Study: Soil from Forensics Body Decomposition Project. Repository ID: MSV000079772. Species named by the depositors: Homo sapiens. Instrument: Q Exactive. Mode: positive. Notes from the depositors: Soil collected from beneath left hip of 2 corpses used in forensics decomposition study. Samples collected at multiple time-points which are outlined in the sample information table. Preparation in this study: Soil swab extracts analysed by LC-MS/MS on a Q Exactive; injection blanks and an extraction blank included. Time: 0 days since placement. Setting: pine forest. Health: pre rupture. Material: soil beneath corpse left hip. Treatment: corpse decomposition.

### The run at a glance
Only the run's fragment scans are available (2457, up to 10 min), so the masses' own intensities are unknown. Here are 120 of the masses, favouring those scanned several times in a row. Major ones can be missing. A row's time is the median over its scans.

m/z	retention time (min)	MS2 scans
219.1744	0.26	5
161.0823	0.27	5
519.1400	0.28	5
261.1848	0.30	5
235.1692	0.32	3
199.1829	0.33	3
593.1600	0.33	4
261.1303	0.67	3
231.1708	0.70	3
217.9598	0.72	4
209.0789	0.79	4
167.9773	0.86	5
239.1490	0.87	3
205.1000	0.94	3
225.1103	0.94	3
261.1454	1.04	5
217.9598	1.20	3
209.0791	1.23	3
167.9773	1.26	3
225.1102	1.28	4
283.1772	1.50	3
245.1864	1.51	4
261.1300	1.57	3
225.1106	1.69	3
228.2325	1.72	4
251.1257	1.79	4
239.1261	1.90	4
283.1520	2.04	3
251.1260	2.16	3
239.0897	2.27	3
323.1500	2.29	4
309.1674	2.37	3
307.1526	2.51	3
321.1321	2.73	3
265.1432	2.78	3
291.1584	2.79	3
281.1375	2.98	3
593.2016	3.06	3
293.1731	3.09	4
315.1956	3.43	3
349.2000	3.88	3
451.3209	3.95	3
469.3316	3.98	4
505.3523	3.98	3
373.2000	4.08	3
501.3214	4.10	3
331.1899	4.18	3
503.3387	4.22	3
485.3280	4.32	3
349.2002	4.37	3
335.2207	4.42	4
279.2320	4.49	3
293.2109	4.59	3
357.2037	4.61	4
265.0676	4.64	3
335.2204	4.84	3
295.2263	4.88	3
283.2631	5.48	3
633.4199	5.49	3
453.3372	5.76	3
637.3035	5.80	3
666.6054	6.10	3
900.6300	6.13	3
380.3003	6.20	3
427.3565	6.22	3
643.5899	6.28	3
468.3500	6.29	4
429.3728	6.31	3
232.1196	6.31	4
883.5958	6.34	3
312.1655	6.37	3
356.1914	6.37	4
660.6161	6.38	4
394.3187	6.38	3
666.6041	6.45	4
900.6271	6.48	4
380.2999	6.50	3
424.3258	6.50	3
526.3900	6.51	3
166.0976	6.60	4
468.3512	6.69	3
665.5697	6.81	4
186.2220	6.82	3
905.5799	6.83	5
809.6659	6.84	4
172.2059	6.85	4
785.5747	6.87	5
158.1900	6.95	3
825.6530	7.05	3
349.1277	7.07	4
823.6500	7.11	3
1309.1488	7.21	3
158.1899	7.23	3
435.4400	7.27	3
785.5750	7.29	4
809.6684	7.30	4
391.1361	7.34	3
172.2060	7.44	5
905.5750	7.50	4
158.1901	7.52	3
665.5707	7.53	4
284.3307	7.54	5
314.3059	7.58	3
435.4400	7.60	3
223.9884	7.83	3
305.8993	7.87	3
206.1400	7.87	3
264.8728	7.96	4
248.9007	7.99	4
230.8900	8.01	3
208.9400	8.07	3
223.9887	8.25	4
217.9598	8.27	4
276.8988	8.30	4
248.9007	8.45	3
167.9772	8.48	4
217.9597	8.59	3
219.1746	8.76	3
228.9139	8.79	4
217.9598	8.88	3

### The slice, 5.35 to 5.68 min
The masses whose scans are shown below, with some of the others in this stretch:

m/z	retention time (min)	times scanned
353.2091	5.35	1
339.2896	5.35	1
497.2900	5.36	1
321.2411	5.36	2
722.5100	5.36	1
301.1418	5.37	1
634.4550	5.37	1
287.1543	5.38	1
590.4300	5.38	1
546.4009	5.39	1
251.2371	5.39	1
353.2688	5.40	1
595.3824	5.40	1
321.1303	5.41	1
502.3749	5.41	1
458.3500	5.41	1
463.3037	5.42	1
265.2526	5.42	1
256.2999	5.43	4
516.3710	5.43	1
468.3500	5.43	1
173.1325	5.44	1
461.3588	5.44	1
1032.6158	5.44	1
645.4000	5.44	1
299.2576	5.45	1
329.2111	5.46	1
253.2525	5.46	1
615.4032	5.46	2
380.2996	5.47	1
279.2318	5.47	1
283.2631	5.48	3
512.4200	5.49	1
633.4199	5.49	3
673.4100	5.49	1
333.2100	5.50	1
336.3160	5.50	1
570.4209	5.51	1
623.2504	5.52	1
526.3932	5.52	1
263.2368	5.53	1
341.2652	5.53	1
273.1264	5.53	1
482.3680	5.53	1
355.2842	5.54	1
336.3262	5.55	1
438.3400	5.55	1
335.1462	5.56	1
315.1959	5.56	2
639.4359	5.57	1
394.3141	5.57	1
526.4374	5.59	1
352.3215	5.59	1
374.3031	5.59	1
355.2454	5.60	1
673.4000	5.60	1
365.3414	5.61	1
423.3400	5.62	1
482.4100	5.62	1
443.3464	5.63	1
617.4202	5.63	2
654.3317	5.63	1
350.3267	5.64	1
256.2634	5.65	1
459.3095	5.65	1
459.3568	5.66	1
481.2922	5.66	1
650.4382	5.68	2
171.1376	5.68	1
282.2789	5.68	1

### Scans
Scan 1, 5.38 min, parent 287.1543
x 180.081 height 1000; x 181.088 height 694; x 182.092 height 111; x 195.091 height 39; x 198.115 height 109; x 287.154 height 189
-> C20H19N2+; most likely C20H18N2 as [M+H]+. No structure assigned.
Assigned peaks: 287.154 precursor | 198.115 C13H14N2+• | 181.088 C13H11N+• | 180.081 C13H10N+ (C7H9N lost)

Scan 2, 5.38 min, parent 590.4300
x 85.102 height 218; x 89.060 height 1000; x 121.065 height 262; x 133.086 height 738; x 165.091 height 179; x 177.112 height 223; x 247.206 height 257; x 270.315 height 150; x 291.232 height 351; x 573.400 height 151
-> [M+NH4]+ of C31H56O9; a weak lead is CCCCCCCCCc1ccc(OCCOCCOCCOCCOCCOCCOCCOCCO)cc1 or something close to it. Class: Phenol ethers.
Candidates for C31H56O9 [M+NH4]+, with the chance of each: CCCCCCCCCc1ccc(OCCOCCOCCOCCOCCOCCOCCOCCO)cc1: 30% | CCCCCCC(C)(C)c1ccc(OCCOCCOCCOCCOCCOCCOCCOCCO)cc1: 20% | other: 50%
Assigned peaks: 573.400 C31H57O9+ (NH3 lost) | 291.232 C19H31O2+ | 270.315 C18H40N+ | 247.206 C17H27O+ | 165.091 C10H13O2+ | 121.065 C8H9O+ | 85.102 C6H13+

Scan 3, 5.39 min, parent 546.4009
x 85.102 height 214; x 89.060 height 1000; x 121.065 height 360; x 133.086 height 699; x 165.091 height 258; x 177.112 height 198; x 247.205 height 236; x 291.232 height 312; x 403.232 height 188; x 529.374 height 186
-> [M+NH4]+ of C29H52O8; a weak lead is CCCCCCCCCc1ccc(OCCOCCOCCOCCOCCOCCOCCO)cc1 or something close to it. Class: Benzene and substituted derivatives.
Candidates for C29H52O8 [M+NH4]+, with the chance of each: CCCCCCCCCc1ccc(OCCOCCOCCOCCOCCOCCOCCO)cc1: 22% | CCCCCCC(C)(C)c1ccc(OCCOCCOCCOCCOCCOCCOCCO)cc1: 18% | other: 60%
Assigned peaks: 529.374 C29H53O8+ (NH3 lost) | 403.232 C20H35O8+ (C9H21N lost) | 291.232 C19H31O2+ | 247.205 C17H27O+ | 165.091 C10H13O2+ | 121.065 C8H9O+ | 85.102 C6H13+

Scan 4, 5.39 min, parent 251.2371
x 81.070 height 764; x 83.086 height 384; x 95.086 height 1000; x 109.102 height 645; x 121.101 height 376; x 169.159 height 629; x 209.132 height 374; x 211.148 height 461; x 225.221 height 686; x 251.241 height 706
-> Ranked ion formulas (unconfirmed): C17H31O+ 0.58. If C17H31O+: fragment formulas: 225.221 C15H29O+, 169.159 C11H21O+, 109.102 C8H13+, 95.086 C7H11+, 83.086 C6H11+, 81.070 C6H9+. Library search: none.

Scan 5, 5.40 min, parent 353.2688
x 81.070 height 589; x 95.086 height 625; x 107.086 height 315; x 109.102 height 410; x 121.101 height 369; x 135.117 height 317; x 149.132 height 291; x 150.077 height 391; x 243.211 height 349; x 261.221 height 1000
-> Tentatively the lipid MG 18:3 (C21H36O4, [M+H]+).
Assigned peaks: 261.221 C18H29O+ (C3H8O3 lost) | 243.211 C18H27+ | 149.132 C11H17+ | 135.117 C10H15+ | 109.102 C8H13+ | 107.086 C8H11+ | 95.086 C7H11+ | 81.070 C6H9+

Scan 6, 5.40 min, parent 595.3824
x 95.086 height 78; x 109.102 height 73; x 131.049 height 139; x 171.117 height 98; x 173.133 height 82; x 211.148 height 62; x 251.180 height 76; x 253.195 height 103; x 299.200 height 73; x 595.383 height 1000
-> Elutes with scan 2, and together they fit one molecule, C31H56O9, as [M+NH4]+ there and [M+Na]+ here. [M+Na]+ of C31H56O9; a weak lead is CCCCCCCCCc1ccc(OCCOCCOCCOCCOCCOCCOCCOCCO)cc1 or something close to it. Class: Phenol ethers. This ion alone may not settle the call.
Assigned peaks: 595.383 precursor | 251.180 C19H23+ | 211.148 C16H19+ | 173.133 C13H17+ | 171.117 C13H15+ | 131.049 C9H7O+ | 109.102 C8H13+ | 95.086 C7H11+

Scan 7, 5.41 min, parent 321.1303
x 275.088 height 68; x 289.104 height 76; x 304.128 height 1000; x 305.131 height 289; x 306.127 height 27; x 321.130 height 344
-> Best ion formula, uncertain: C15H22NaO6+. This spectrum alone may not be enough to confirm it.
Assigned peaks: 321.130 precursor | 304.128 C15H21NaO5+• | 289.104 C14H18NaO5+ (CH4O lost) | 275.088 C13H16NaO5+ (C2H6O lost)

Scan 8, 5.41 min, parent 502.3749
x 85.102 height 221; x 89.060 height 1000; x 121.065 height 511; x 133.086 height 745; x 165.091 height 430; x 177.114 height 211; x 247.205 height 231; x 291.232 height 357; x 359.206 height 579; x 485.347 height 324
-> The ion is C27H52NO7+. Class: Benzene and substituted derivatives.
Assigned peaks: 485.347 C27H49O7+ (NH3 lost) | 359.206 C18H31O7+ (C9H21N lost) | 247.205 C17H27O+ | 165.091 C10H13O2+ | 121.065 C8H9O+ | 85.102 C6H13+

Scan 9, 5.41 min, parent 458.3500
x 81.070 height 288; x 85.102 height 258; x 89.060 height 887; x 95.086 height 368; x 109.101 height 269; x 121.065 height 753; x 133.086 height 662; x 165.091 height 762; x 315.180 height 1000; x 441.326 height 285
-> The ion is C25H48NO6+. Class: Benzene and substituted derivatives.
Assigned peaks: 315.180 C16H27O6+ (C9H21N lost) | 165.091 C10H13O2+ | 121.065 C8H9O+ | 109.101 C8H13+ | 95.086 C7H11+ | 85.102 C6H13+ | 81.070 C6H9+

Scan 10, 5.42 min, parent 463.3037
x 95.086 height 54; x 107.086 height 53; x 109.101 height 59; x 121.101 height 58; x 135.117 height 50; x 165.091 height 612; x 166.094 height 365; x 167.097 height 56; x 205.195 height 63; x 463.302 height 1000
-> [M+Na]+ of C25H44O6; a weak lead is CCCCCCCCCc1ccc(OCCOCCOCCOCCOCCO)cc1 or something close to it. Class: Benzene and substituted derivatives. This ion alone may not settle the call.
Assigned peaks: 463.302 precursor | 205.195 C15H25+ | 165.091 C10H13O2+ | 135.117 C10H15+ | 109.101 C8H13+ | 107.086 C8H11+ | 95.086 C7H11+

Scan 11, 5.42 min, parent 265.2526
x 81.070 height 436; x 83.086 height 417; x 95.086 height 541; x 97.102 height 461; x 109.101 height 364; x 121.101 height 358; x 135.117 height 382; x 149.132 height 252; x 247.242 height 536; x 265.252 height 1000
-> The ion is C18H33O+. Class: Fatty Acyls.
Assigned peaks: 265.252 precursor | 247.242 C18H31+ (H2O lost) | 149.132 C11H17+ (C7H16O lost) | 135.117 C10H15+ (C8H18O lost) | 109.101 C8H13+ (C10H20O lost) | 97.102 C7H13+ (C11H20O lost) | 95.086 C7H11+ (C11H22O lost) | 83.086 C6H11+ (C12H22O lost) | 81.070 C6H9+ (C12H24O lost)

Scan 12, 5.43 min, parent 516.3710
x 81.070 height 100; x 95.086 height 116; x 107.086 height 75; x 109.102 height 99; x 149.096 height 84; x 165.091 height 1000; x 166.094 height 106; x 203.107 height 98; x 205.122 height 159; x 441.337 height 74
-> Small ions: 109.102 C8H13+, 107.086 C8H11+, 95.086 C7H11+, 81.070 C6H9+. Ranked ion formulas (unconfirmed): C31H50NO5+ 0.28. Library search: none.

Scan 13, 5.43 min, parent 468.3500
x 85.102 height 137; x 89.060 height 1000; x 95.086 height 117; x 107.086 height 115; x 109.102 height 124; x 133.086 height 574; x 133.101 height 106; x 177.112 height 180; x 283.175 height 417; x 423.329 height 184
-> C23H50NO8+; most likely C23H46O8 as [M+NH4]+. No structure assigned.
Assigned peaks: 423.329 C22H47O7+ (CH3NO lost) | 283.175 C12H27O7+ (C11H23NO lost) | 177.112 C8H17O4+ | 109.102 C8H13+ | 107.086 C8H11+ | 95.086 C7H11+ | 89.060 C4H9O2+ | 85.102 C6H13+

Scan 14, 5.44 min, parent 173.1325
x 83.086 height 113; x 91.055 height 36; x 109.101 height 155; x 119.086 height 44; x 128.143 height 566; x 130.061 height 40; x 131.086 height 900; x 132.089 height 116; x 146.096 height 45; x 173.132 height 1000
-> Best ion formula, uncertain: C13H17+.
Assigned peaks: 173.132 precursor | 131.086 C10H11+ (C3H6 lost) | 119.086 C9H11+ (C4H6 lost) | 109.101 C8H13+ (C5H4 lost) | 91.055 C7H7+ (C6H10 lost) | 83.086 C6H11+ (C7H6 lost)

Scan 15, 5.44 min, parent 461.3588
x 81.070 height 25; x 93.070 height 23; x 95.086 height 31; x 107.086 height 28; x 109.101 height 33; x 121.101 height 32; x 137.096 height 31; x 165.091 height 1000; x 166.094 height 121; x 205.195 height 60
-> The ion is C29H49O4+. Class: Prenol lipids.
Assigned peaks: 205.195 C15H25+ | 165.091 C10H13O2+

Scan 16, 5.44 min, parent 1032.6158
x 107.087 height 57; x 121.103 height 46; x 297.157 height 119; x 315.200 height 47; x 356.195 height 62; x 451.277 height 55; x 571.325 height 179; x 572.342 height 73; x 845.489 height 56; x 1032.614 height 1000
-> No confident formula. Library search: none.

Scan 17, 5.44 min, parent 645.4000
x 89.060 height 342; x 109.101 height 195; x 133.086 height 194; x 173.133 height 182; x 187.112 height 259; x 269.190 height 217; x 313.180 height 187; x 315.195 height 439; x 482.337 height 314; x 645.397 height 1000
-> Small ions: 173.133 C13H17+, 109.101 C8H13+, 89.060 C4H9O2+. Possible markers: 89.060 (polyethylene glycol unit). Ranked ion formulas (unconfirmed): C37H57O9+ 0.23. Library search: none.

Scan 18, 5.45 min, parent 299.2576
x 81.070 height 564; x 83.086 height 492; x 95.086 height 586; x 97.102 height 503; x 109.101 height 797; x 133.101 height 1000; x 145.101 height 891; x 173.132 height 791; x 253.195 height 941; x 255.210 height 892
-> The ion is C18H35O3+.
Candidates for C18H34O3 [M+H]+, with the chance of each: 10-Oxooctadecanoic acid, CCCCCCCCC(=O)CCCCCCCCC(=O)O: 9% | FA 18:1+1O, CCCCCCCCC1OC1CCCCCCCC(=O)O: 6% | other: 85%
Assigned peaks: 145.101 C11H13+ | 109.101 C8H13+ (C10H22O3 lost) | 97.102 C7H13+ | 95.086 C7H11+ | 83.086 C6H11+ | 81.070 C6H9+

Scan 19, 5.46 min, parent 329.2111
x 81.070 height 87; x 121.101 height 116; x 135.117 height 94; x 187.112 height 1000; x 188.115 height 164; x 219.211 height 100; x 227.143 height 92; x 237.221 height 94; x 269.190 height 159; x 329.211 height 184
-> C21H29O3+; most likely C21H28O3 as [M+H]+. No structure assigned.
Candidates for C21H28O3 [M+H]+, with the chance of each: methyl 7-oxodehydroabietate, COC(=O)C1(C)CCCC2(C)c3ccc(C(C)C)cc3C(=O)CC12: 24% | C=C(C)c1cc(O)cc2c1CCC1C(C)(C(=O)OC)CCCC21C: 9% | COC(=O)C1(C)CCCC2(C)c3cc(O)c(C(C)C)cc3C=CC12: 9% | other: 58%
Assigned peaks: 329.211 precursor | 269.190 C19H25O+ (C2H4O2 lost) | 227.143 C16H19O+ (C5H10O2 lost) | 187.112 C13H15O+ (C8H14O2 lost) | 135.117 C10H15+ (C11H14O3 lost) | 81.070 C6H9+

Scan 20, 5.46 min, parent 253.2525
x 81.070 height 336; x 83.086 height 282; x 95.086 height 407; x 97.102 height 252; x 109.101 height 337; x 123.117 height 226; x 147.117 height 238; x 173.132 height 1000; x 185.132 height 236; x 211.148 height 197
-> Best ion formula, uncertain: C17H33O+.

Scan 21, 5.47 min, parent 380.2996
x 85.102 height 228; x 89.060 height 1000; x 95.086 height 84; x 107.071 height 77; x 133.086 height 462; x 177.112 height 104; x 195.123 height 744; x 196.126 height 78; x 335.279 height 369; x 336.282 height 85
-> C19H42NO6+; most likely C19H38O6 as [M+NH4]+. No structure assigned.
Candidates for C19H38O6 [M+NH4]+, with the chance of each: CCCCCCCCCCOCCOCCOCCOCCOC=O (in silico): 18% | other: 82%
Assigned peaks: 335.279 C18H39O5+ (CH3NO lost) | 195.123 C8H19O5+ (C11H23NO lost) | 177.112 C8H17O4+ | 107.071 C4H11O3+ | 95.086 C7H11+ | 89.060 C4H9O2+ | 85.102 C6H13+

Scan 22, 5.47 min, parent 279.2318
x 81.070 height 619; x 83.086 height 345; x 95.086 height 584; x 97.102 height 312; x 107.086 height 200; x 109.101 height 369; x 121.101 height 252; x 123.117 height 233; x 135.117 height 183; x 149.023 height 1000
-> The ion is C18H31O2+. Class: Fatty Acyls.
Assigned peaks: 135.117 C10H15+ (C8H16O2 lost) | 123.117 C9H15+ (C9H16O2 lost) | 109.101 C8H13+ (C10H18O2 lost) | 107.086 C8H11+ (C10H20O2 lost) | 97.102 C7H13+ (C11H18O2 lost) | 95.086 C7H11+ (C11H20O2 lost) | 83.086 C6H11+ (C12H20O2 lost) | 81.070 C6H9+ (C12H22O2 lost)

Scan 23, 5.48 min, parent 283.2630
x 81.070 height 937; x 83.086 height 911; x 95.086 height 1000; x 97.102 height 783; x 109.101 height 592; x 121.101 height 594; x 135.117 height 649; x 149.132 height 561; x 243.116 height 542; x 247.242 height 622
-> Level 3: C18H34O2 | [M+H]+ | FA 18:1 or isomer. The chain is known only by its carbons and double bonds. Class: fatty acid.
Assigned peaks: 247.242 C18H31+ (2 H2O lost) | 149.132 C11H17+ | 135.117 C10H15+ | 109.101 C8H13+ (C10H22O2 lost) | 97.102 C7H13+ (C11H22O2 lost) | 95.086 C7H11+ (C11H24O2 lost) | 83.086 C6H11+ | 81.070 C6H9+

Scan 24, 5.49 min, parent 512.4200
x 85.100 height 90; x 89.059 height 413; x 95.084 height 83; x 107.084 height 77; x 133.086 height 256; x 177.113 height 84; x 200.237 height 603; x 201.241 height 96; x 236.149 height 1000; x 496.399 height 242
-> Best ion formula, uncertain: C26H58NO8+. A better scan would help confirm this.
Assigned peaks: 236.149 C10H22NO5+ | 200.237 C13H30N+ | 177.113 C8H17O4+ | 95.084 C7H11+ | 89.059 C4H9O2+ | 85.100 C6H13+

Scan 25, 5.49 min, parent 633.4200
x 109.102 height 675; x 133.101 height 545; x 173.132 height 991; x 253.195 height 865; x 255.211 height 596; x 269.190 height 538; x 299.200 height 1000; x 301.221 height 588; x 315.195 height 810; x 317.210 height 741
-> Best ion formula, uncertain: C40H57O6+.
Assigned peaks: 317.210 C20H29O3+ | 315.195 C20H27O3+ | 299.200 C20H27O2+ | 269.190 C19H25O+ | 255.211 C19H27+ | 253.195 C19H25+ | 173.132 C13H17+ | 109.102 C8H13+

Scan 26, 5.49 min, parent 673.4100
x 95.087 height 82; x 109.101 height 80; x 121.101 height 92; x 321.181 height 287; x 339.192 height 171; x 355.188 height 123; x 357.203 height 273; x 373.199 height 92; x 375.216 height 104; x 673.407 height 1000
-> Best ion formula, uncertain: C40H58NaO7+.
Assigned peaks: 673.407 precursor | 339.192 C20H28NaO3+ | 321.181 C20H26NaO2+ | 109.101 C8H13+

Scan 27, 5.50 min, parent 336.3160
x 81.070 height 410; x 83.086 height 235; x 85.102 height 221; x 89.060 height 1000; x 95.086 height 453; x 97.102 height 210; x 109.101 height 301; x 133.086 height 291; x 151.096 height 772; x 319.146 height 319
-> Small ions: 109.101 C8H13+, 97.102 C7H13+, 95.086 C7H11+, 89.060 C4H9O2+, 85.102 C6H13+, 83.086 C6H11+, 81.070 C6H9+. Possible markers: 89.060 (polyethylene glycol unit). No confident formula. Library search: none.

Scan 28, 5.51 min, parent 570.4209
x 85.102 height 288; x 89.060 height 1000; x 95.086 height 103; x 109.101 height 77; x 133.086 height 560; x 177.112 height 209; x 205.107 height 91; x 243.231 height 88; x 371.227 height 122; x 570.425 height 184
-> C28H60NO10+; most likely C28H56O10 as [M+NH4]+. No structure assigned. Class: Carboxylic acids and derivatives.
Assigned peaks: 570.425 precursor | 371.227 C16H35O9+ (C12H25NO lost) | 243.231 C15H31O2+ | 205.107 C9H17O5+ | 177.112 C8H17O4+ | 109.101 C8H13+ | 95.086 C7H11+ | 89.060 C4H9O2+ | 85.102 C6H13+

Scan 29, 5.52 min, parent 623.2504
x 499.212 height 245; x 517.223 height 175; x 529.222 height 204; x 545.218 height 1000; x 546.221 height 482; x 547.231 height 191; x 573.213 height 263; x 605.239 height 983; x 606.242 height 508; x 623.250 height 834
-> C35H35N4O7+; most likely C35H34N4O7 as [M+H]+. No structure assigned. Class: Tetrapyrroles and derivatives. A better scan would help confirm this.
Assigned peaks: 623.250 precursor | 605.239 C35H33N4O6+ (H2O lost) | 573.213 C34H29N4O5+ | 545.218 C33H29N4O4+ (C2H6O3 lost)

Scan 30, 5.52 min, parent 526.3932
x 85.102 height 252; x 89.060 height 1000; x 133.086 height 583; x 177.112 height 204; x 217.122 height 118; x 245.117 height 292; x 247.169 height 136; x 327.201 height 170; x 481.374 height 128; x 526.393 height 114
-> C26H56NO9+; most likely C26H52O9 as [M+NH4]+. No structure assigned. Class: Carboxylic acids and derivatives.
Candidates for C26H52O9 [M+NH4]+, with the chance of each: CCCCCCCCCCCOCCOCCOCCOCCOCCOCCOCCOC=O (in silico): 14% | other: 86%
Assigned peaks: 526.393 precursor | 481.374 C25H53O8+ (CH3NO lost) | 327.201 C14H31O8+ (C12H25NO lost) | 247.169 C16H23O2+ | 245.117 C15H17O3+ | 217.122 C14H17O2+ | 177.112 C8H17O4+ | 89.060 C4H9O2+ | 85.102 C6H13+

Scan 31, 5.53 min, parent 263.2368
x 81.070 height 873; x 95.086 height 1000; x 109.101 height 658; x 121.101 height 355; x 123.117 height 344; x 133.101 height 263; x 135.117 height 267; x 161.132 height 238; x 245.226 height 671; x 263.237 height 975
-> The ion is C18H31O+. Class: Fatty Acyls. Possibly formed in the source.
Assigned peaks: 263.237 precursor | 245.226 C18H29+ (H2O lost) | 161.132 C12H17+ (C6H14O lost) | 135.117 C10H15+ (C8H16O lost) | 123.117 C9H15+ (C9H16O lost) | 109.101 C8H13+ (C10H18O lost) | 95.086 C7H11+ (C11H20O lost) | 81.070 C6H9+ (C12H22O lost)

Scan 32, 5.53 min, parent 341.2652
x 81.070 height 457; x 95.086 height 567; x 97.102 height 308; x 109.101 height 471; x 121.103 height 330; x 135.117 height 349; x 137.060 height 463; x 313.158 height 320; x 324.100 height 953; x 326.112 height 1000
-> Small ions: 135.117 C10H15+, 109.101 C8H13+, 97.102 C7H13+, 95.086 C7H11+, 81.070 C6H9+. No confident formula. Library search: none.

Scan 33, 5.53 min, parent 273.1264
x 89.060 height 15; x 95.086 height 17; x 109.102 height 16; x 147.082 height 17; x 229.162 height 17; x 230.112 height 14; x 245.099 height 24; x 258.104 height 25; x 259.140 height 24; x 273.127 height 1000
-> Best ion formula, uncertain: C20H17O+. A better scan would help confirm this.

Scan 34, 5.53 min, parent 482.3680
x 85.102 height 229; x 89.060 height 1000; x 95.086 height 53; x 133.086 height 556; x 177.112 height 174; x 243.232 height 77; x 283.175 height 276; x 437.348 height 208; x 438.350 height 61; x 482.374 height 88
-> C24H52NO8+; most likely C24H48O8 as [M+NH4]+. No structure assigned. Class: Carboxylic acids and derivatives.
Assigned peaks: 482.374 precursor | 437.348 C23H49O7+ (CH3NO lost) | 283.175 C12H27O7+ (C12H25NO lost) | 243.232 C15H31O2+ | 177.112 C8H17O4+ | 95.086 C7H11+ | 89.060 C4H9O2+ | 85.102 C6H13+

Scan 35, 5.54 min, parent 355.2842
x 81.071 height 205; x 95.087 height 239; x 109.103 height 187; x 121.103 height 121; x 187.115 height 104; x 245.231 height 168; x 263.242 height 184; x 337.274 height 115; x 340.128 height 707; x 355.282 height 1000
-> The ion is C21H39O4+. A better scan would help confirm this. Some main peaks are unassigned, so the spectrum may be mixed.

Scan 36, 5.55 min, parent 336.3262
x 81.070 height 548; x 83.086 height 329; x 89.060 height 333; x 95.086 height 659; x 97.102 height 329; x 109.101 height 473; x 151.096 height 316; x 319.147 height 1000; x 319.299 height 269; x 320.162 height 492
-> Best ion formula, uncertain: C22H42NO+. A better scan would help confirm this.
Assigned peaks: 319.299 C22H39O+ (NH3 lost) | 109.101 C8H13+ | 97.102 C7H13+ | 95.086 C7H11+ | 83.086 C6H11+ | 81.070 C6H9+

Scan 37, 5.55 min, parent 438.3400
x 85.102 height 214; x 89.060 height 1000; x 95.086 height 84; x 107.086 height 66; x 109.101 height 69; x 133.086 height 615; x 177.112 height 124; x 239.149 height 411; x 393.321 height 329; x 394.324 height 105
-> Precursor loses CH3NO to 393.321. Small ions: 109.101 C8H13+, 107.086 C8H11+, 95.086 C7H11+, 89.060 C4H9O2+, 85.102 C6H13+. Possible markers: 89.060 (polyethylene glycol unit). Ranked ion formulas (unconfirmed): C22H48NO7+ 0.10. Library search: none.

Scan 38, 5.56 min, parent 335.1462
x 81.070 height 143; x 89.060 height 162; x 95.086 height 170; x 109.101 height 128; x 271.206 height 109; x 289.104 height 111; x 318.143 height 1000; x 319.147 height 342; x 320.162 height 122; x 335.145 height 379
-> Precursor loses C2H6O to 289.104. Small ions: 109.101 C8H13+, 95.086 C7H11+, 89.060 C4H9O2+, 81.070 C6H9+. Possible markers: 89.060 (polyethylene glycol unit). No confident formula. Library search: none.

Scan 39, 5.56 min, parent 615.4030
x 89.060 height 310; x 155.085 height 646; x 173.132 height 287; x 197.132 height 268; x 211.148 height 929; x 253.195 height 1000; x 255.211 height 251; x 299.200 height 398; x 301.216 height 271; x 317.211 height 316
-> Best ion formula, uncertain: C40H55O5+. This ion alone may not settle the call.
Assigned peaks: 317.211 C20H29O3+ | 301.216 C20H29O2+ | 299.200 C20H27O2+ | 255.211 C19H27+ | 253.195 C19H25+ | 211.148 C16H19+ | 197.132 C15H17+ | 173.132 C13H17+ | 155.085 C12H11+

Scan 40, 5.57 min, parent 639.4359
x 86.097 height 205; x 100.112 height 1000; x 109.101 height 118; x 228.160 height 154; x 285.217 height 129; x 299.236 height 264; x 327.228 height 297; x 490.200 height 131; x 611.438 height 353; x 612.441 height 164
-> Small ions: 109.101 C8H13+, 100.112 C6H14N+, 86.097 C5H12N+. Possible markers: 86.097 (leucine or isoleucine immonium). No confident formula. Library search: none.

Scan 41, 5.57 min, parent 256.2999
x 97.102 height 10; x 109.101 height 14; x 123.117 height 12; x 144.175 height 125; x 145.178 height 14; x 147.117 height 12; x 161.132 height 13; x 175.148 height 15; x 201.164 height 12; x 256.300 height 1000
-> The ion is C17H38N+. Class: Organonitrogen compounds. A better scan would help confirm this.
Assigned peaks: 256.300 precursor | 144.175 C9H22N+ (C8H16 lost) | 97.102 C7H13+

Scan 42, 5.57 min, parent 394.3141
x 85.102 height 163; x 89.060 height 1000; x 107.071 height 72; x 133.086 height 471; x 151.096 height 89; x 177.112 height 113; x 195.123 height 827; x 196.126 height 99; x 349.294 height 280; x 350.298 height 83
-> C20H44NO6+; most likely C20H40O6 as [M+NH4]+. No structure assigned. Class: Carboxylic acids and derivatives.
Candidates for C20H40O6 [M+NH4]+, with the chance of each: CCCCCCCCCCCOCCOCCOCCOCCOC=O (in silico): 11% | CCCCCCCCC=COCCOCCOCCOCCOCCO (in silico): 3% | other: 86%
Assigned peaks: 349.294 C19H41O5+ (CH3NO lost) | 195.123 C8H19O5+ (C12H25NO lost) | 177.112 C8H17O4+ | 151.096 C6H15O4+ | 107.071 C4H11O3+ | 89.060 C4H9O2+ | 85.102 C6H13+

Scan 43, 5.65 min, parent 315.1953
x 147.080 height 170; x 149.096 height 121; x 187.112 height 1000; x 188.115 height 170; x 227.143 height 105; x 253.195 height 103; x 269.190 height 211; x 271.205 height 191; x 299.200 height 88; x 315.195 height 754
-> [M+H]+ of C20H26O3. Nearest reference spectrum 1,4a-dimethyl-9-oxo-7-propan-2-yl-3,4,10,10a-tetrahydro-2H-phenanthrene-1-carboxylic acid, C1CCC2(C)c3ccc(C(C)C)cc3C(=O)CC2C1(C)C(=O)O; the fit is partial, so an isomer is as likely.
Assigned peaks: 315.195 precursor | 271.205 C19H27O+ (CO2 lost) | 269.190 C19H25O+ (CH2O2 lost) | 253.195 C19H25+ (CH2O3 lost) | 227.143 C16H19O+ (C4H8O2 lost) | 187.112 C13H15O+ (C7H12O2 lost) | 147.080 C10H11O+ (C10H16O2 lost)

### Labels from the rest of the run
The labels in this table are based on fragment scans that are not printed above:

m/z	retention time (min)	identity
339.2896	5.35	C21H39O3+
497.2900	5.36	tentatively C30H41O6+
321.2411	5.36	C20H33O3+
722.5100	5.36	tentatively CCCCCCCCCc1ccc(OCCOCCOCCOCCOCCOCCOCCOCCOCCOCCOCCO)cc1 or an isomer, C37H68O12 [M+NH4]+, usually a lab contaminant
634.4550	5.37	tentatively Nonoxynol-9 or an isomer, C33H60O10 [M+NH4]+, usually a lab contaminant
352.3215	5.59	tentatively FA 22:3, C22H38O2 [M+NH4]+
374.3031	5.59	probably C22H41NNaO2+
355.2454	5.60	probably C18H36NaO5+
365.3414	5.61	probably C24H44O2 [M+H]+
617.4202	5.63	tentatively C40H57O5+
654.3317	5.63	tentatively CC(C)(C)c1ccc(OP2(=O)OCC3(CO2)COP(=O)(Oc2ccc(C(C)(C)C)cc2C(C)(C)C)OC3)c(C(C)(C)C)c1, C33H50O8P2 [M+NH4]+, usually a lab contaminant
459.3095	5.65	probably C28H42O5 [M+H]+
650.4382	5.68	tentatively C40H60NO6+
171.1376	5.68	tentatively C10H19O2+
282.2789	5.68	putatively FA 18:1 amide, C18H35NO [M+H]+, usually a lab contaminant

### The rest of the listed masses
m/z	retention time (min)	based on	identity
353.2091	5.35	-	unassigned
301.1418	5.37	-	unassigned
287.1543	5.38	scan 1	probably C20H18N2 [M+H]+
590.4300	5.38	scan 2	tentatively CCCCCCCCCc1ccc(OCCOCCOCCOCCOCCOCCOCCOCCO)cc1 or an isomer, C31H56O9 [M+NH4]+, usually a lab contaminant
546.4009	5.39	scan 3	tentatively CCCCCCCCCc1ccc(OCCOCCOCCOCCOCCOCCOCCO)cc1 or an isomer, C29H52O8 [M+NH4]+, usually a lab contaminant
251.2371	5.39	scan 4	unassigned
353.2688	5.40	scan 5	tentatively MG 18:3, C21H36O4 [M+H]+
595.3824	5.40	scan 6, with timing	probably [M+Na]+ of the molecule that gives 590.4300 (tentatively CCCCCCCCCc1ccc(OCCOCCOCCOCCOCCOCCOCCOCCO)cc1 or an isomer), usually a lab contaminant
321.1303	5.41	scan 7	tentatively C15H22NaO6+
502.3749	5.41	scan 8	C27H52NO7+, in a PEG-type series, so probably a contaminant
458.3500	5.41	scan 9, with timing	probably [M+NH4]+ of the molecule that gives 463.3037 (tentatively CCCCCCCCCc1ccc(OCCOCCOCCOCCOCCO)cc1 or an isomer), usually a lab contaminant
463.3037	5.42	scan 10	tentatively CCCCCCCCCc1ccc(OCCOCCOCCOCCOCCO)cc1 or an isomer, C25H44O6 [M+Na]+, usually a lab contaminant
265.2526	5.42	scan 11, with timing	probably [M+H-H2O]+ of the molecule that gives 283.2631 (tentatively FA 18:1 or an isomer)
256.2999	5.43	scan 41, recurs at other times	probably C17H38N+ (perhaps background, or a peak's tail)
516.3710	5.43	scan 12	unassigned
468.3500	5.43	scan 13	probably C23H46O8 [M+NH4]+
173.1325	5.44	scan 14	tentatively C13H17+
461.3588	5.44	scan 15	C29H49O4+
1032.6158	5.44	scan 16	unassigned
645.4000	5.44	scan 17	unassigned
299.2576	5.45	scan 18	C18H35O3+
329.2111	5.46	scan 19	probably C21H28O3 [M+H]+
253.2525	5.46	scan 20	tentatively C17H33O+
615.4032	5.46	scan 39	tentatively C40H55O5+
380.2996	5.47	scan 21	probably C19H38O6 [M+NH4]+
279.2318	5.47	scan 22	C18H31O2+
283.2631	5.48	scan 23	tentatively FA 18:1 or an isomer, C18H34O2 [M+H]+
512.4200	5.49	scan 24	tentatively C26H58NO8+
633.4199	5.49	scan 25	tentatively C40H57O6+
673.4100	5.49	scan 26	tentatively C40H58NaO7+
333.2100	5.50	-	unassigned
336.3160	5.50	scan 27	unassigned
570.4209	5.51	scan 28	probably C28H56O10 [M+NH4]+
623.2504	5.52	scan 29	probably C35H34N4O7 [M+H]+
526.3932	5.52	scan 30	probably C26H52O9 [M+NH4]+
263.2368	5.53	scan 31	C18H31O+
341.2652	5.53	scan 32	unassigned
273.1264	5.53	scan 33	tentatively C20H17O+
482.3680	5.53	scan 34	probably C24H48O8 [M+NH4]+
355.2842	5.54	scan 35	probably C21H39O4+ (the spectrum may be mixed)
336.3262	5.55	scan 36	tentatively C22H42NO+
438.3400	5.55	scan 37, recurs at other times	unassigned (perhaps background, or a peak's tail)
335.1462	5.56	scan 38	unassigned
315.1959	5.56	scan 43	tentatively 1,4a-dimethyl-9-oxo-7-propan-2-yl-3,4,10,10a-tetrahydro-2H-phenanthrene-1-carboxylic acid or an isomer, C20H26O3 [M+H]+
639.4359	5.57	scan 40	unassigned
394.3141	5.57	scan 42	probably C20H40O6 [M+NH4]+
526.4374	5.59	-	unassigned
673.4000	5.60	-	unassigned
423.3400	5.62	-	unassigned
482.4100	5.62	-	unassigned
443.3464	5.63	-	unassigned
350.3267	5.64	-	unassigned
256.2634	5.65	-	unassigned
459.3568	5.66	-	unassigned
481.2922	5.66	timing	probably [M+Na]+ of the molecule that gives 459.3095 (C28H42O5)

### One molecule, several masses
- At 5.38 min, 2 masses probably come from one molecule, tentatively CCCCCCCCCc1ccc(OCCOCCOCCOCCOCCOCCOCCOCCO)cc1 or an isomer (C31H56O9), usually a lab contaminant: 590.4300 [M+NH4]+ and 595.3824 [M+Na]+.
- At 5.42 min, 2 masses probably come from one molecule, tentatively CCCCCCCCCc1ccc(OCCOCCOCCOCCOCCO)cc1 or an isomer (C25H44O6), usually a lab contaminant: 463.3037 [M+Na]+ and 458.3500 [M+NH4]+.
- At 5.48 min, 2 masses probably come from one molecule, tentatively FA 18:1 or an isomer (C18H34O2): 283.2631 [M+H]+ and 265.2526 [M+H-H2O]+.
- At 5.65 min, 2 masses probably come from one molecule, C28H42O5: 459.3095 [M+H]+ and 481.2922 [M+Na]+.